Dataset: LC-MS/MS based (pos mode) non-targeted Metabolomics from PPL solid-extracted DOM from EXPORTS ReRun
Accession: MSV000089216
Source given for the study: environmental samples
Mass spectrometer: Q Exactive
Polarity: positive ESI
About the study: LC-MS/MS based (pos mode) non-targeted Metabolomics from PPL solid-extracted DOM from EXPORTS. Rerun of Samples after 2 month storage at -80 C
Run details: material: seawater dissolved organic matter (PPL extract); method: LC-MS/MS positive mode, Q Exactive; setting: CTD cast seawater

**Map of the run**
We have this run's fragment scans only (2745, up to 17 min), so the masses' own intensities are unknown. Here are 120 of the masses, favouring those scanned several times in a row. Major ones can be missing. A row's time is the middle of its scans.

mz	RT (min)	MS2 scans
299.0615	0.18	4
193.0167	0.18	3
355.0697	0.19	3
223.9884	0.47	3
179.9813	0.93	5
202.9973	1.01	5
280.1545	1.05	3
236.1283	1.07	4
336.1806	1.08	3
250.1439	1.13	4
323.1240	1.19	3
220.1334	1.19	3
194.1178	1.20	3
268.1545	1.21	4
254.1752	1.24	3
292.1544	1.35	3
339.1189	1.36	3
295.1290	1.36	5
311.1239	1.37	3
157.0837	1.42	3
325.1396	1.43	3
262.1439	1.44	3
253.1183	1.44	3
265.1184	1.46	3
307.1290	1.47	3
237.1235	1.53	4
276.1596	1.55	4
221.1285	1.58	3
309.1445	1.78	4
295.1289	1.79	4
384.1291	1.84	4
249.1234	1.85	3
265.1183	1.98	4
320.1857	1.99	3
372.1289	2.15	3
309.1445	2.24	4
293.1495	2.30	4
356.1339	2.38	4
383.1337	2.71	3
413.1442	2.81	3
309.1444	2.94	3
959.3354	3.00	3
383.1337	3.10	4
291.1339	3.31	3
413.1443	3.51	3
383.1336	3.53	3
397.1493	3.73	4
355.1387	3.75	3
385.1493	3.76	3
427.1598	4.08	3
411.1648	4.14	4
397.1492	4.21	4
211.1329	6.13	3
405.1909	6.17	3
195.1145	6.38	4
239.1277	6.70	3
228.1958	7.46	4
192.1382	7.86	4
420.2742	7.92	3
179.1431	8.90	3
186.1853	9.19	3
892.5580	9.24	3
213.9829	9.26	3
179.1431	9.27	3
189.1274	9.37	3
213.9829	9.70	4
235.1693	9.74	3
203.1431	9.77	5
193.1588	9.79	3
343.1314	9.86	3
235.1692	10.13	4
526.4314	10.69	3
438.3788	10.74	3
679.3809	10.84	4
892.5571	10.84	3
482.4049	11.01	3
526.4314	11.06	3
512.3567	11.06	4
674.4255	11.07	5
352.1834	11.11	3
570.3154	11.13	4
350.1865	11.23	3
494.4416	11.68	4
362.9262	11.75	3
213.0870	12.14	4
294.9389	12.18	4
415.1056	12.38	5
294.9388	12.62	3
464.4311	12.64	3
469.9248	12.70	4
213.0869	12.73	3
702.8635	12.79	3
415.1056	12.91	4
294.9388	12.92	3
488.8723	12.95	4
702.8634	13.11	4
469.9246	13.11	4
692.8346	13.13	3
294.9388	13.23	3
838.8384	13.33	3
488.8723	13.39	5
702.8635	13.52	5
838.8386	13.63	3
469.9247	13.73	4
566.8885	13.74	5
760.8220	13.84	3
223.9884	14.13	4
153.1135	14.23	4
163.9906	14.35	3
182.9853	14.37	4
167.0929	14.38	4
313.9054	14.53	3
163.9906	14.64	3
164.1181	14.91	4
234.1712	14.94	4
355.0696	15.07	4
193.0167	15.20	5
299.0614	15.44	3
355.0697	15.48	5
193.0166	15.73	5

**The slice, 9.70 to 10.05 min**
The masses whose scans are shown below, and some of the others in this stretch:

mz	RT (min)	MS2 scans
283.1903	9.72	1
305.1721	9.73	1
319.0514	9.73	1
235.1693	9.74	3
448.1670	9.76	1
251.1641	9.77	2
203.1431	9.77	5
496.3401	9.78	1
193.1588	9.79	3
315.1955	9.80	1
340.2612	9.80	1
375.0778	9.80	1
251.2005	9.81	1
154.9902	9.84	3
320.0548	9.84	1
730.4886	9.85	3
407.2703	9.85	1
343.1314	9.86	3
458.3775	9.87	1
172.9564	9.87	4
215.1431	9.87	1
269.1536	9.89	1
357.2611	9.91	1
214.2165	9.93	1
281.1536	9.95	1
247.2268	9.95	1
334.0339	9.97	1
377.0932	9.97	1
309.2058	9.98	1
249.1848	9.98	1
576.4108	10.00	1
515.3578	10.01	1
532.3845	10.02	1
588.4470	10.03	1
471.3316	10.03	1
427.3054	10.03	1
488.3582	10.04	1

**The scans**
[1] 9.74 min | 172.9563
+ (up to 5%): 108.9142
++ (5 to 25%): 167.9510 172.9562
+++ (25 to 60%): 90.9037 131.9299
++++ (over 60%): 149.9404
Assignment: Reads as inorganic or metal-containing ion.

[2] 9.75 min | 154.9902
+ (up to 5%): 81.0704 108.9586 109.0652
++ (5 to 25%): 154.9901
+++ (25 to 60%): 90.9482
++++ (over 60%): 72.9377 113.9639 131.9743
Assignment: Reads as inorganic or metal-containing ion.

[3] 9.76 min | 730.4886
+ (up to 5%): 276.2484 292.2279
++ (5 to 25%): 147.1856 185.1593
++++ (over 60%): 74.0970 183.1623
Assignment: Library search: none. Candidate ion formulas, none certain: C42H68NO9+, score 0.57. The first would be C42H67NO9 as [M+H]+. If C42H68NO9+: peaks explained: 292.2279 C18H30NO2+, 74.0970 C4H12N+.

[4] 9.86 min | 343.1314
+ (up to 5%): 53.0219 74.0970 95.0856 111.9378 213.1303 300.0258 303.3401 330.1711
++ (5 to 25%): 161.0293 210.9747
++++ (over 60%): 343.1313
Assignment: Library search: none. No confident formula. Fragments with one fitting formula: 95.0856 C7H11+, 74.0970 C4H12N+.

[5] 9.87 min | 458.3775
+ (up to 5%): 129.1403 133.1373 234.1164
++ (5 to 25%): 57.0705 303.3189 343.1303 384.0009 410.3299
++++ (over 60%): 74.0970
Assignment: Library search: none. Candidate ion formulas, none certain: C33H48N+, score 0.25. Fragments with one fitting formula: 74.0970 C4H12N+.

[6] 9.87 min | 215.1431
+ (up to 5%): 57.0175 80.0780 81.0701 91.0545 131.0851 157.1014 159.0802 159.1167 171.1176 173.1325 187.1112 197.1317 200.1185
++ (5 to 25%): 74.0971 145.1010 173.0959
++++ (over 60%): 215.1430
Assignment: Ion formula C15H19O+; adduct and structure open.
Peaks:
m/z 215.1430 C15H19O+ (precursor)
m/z 173.1325 C13H17+ loss of C2H2O
m/z 173.0959 C12H13O+ loss of C3H6
m/z 171.1176 C13H15+ loss of C2H4O
m/z 159.1167 C12H15+ loss of C3H4O
m/z 159.0802 C11H11O+ loss of C4H8
m/z 157.1014 C12H13+ loss of C3H6O
m/z 145.1010 C11H13+ loss of C4H6O
m/z 131.0851 C10H11+ loss of C5H8O
m/z 91.0545 C7H7+ loss of C8H12O
m/z 81.0701 C6H9+ loss of C9H10O

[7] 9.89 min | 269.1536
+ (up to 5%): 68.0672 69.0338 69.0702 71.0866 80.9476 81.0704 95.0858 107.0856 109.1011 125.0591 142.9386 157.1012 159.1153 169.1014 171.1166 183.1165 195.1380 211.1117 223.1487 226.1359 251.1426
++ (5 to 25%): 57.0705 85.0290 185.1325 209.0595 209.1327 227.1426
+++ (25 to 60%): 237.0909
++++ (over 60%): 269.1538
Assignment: Ion formula probably C18H21O2+.

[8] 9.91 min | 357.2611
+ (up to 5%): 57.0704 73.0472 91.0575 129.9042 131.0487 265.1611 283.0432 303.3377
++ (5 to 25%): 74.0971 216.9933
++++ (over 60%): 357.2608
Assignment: Ion formula C18H38NaO5+; adduct and structure open. This ion alone may not settle the call.

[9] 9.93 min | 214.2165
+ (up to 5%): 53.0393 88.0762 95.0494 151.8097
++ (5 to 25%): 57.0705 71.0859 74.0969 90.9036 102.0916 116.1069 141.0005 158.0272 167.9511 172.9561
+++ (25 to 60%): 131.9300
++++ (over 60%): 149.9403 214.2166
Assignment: Ion formula C13H28NO+; adduct and structure open.

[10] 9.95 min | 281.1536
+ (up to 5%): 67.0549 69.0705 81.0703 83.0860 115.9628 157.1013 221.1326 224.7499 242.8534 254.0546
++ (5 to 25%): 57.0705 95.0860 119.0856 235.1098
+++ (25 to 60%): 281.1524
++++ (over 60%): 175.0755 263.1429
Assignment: C19H21O2+; most likely C19H20O2 as [M+H]+. No structure assigned.
Peaks:
m/z 281.1524 C19H21O2+ (precursor)
m/z 263.1429 C19H19O+ loss of H2O
m/z 221.1326 C17H17+ loss of C2H4O2
m/z 175.0755 C11H11O2+ loss of C8H10
m/z 119.0856 C9H11+ loss of C10H10O2
m/z 95.0860 C7H11+ loss of C12H10O2
m/z 81.0703 C6H9+
m/z 67.0549 C5H7+
m/z 57.0705 C4H9+

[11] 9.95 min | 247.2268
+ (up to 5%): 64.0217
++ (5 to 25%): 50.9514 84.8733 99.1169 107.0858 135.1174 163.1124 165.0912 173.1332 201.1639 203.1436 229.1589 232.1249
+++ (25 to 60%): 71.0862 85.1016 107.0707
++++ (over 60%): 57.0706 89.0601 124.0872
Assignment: Ion formula C14H31O3+; adduct and structure open. Likely class: Organooxygen compounds.
Peaks:
m/z 135.1174 C10H15+
m/z 107.0858 C8H11+
m/z 107.0707 C4H11O3+ loss of C10H20
m/z 99.1169 C7H15+ loss of C7H16O3
m/z 85.1016 C6H13+ loss of C8H18O3
m/z 71.0862 C5H11+ loss of C9H20O3
m/z 57.0706 C4H9+ loss of C10H22O3

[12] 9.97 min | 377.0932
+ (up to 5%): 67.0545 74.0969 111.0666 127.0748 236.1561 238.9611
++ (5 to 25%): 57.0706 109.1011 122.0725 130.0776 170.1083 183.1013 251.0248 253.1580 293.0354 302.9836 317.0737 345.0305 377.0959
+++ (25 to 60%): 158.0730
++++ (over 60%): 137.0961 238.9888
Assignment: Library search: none. Candidate ion formulas, none certain: C18H19Cl2N4O+, score 0.45. Fragments with one fitting formula: 137.0961 C9H13O+, 109.1011 C8H13+.

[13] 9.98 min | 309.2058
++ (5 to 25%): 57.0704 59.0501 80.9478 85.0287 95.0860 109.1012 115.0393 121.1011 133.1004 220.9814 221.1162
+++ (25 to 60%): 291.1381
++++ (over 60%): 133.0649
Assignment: Ion formula C18H29O4+; adduct and structure open.
Peaks:
m/z 133.0649 C9H9O+ loss of C9H20O3
m/z 121.1011 C9H13+ loss of C9H16O4
m/z 115.0393 C5H7O3+ loss of C13H22O
m/z 109.1012 C8H13+
m/z 95.0860 C7H11+
m/z 85.0287 C4H5O2+
m/z 59.0501 C3H7O+
m/z 57.0704 C4H9+

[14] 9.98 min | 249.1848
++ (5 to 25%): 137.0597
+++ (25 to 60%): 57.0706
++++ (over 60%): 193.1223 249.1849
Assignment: Likely 3',5'-Bis(tert-butyl)-4'-hydroxyacetophenone, CC(=O)c1cc(C(C)(C)C)c(O)c(C(C)(C)C)c1 (C16H24O2, [M+H]+).
Possible structures for C16H24O2 [M+H]+ (probability):
3',5'-Bis(tert-butyl)-4'-hydroxyacetophenone, CC(=O)c1cc(C(C)(C)C)c(O)c(C(C)(C)C)c1: 76%
1-(3,5-ditert-butyl-2-hydroxyphenyl)ethanone, CC(=O)c1cc(C(C)(C)C)cc(C(C)(C)C)c1O: 3%
7-tert-butyl-2,2,8-trimethyl-3,4-dihydrochromen-6-ol, Cc1c2c(cc(O)c1C(C)(C)C)CCC(C)(C)O2: 3%
none of these: 18%
Peaks:
m/z 249.1849 C16H25O2+ (precursor)
m/z 193.1223 C12H17O2+ (*c1cc(C(C)=O)cc(C(C)(C)C)c1O)
m/z 137.0597 C8H9O2+ loss of C8H16
m/z 57.0706 C4H9+ (*C(C)(C)C)

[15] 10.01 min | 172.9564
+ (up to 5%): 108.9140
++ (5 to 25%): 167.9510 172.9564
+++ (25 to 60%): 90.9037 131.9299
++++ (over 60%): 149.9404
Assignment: Reads as inorganic or metal-containing ion.

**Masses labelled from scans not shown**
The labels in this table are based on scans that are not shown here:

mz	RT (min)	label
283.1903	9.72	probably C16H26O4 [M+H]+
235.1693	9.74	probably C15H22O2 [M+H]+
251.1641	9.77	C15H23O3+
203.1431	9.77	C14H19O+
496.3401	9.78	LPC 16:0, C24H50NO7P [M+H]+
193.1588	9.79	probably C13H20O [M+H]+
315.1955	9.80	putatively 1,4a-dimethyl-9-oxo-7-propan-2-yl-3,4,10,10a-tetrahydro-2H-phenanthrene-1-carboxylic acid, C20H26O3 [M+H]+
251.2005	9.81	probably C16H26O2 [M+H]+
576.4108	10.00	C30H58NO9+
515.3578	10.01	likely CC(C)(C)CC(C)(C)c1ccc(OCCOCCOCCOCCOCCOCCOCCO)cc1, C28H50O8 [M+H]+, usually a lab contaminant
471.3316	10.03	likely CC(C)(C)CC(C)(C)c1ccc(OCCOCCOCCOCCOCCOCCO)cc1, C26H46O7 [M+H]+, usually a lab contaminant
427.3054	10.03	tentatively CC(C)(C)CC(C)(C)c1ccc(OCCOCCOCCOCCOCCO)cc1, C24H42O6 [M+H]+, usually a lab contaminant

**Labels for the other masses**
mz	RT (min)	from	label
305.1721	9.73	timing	probably [M+Na]+ of the molecule that gives 283.1903 (C16H26O4)
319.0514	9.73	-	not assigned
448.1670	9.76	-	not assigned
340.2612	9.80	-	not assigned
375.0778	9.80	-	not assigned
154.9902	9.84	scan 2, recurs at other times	probably an inorganic or metal-containing ion (perhaps background, or a peak's tail)
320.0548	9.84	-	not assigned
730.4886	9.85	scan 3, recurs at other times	not assigned (perhaps background, or a peak's tail)
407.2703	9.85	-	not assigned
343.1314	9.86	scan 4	not assigned
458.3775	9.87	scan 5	not assigned
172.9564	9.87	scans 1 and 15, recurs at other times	probably an inorganic or metal-containing ion (perhaps background, or a peak's tail)
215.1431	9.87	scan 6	C15H19O+
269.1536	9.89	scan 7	tentatively C18H21O2+
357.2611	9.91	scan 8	probably C18H38NaO5+
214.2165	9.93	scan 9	probably C13H28NO+
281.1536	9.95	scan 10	probably C19H20O2 [M+H]+
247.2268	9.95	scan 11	C14H31O3+
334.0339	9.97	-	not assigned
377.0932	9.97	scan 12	not assigned
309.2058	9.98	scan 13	C18H29O4+
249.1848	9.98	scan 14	likely 3',5'-Bis(tert-butyl)-4'-hydroxyacetophenone, C16H24O2 [M+H]+, usually a lab contaminant
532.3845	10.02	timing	probably [M+NH4]+ of the molecule that gives 515.3578 (C28H50O8), usually a lab contaminant
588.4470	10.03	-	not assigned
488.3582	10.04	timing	probably [M+NH4]+ of the molecule that gives 471.3316 (C26H46O7), usually a lab contaminant

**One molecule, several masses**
- At 9.72 min, 2 masses probably come from one molecule, C16H26O4: 283.1903 [M+H]+ and 305.1721 [M+Na]+.
- At 10.01 min, 2 masses probably come from one molecule, likely CC(C)(C)CC(C)(C)c1ccc(OCCOCCOCCOCCOCCOCCOCCO)cc1 (C28H50O8), usually a lab contaminant: 515.3578 [M+H]+ and 532.3845 [M+NH4]+.
- At 10.03 min, 2 masses probably come from one molecule, likely CC(C)(C)CC(C)(C)c1ccc(OCCOCCOCCOCCOCCOCCO)cc1 (C26H46O7), usually a lab contaminant: 471.3316 [M+H]+ and 488.3582 [M+NH4]+.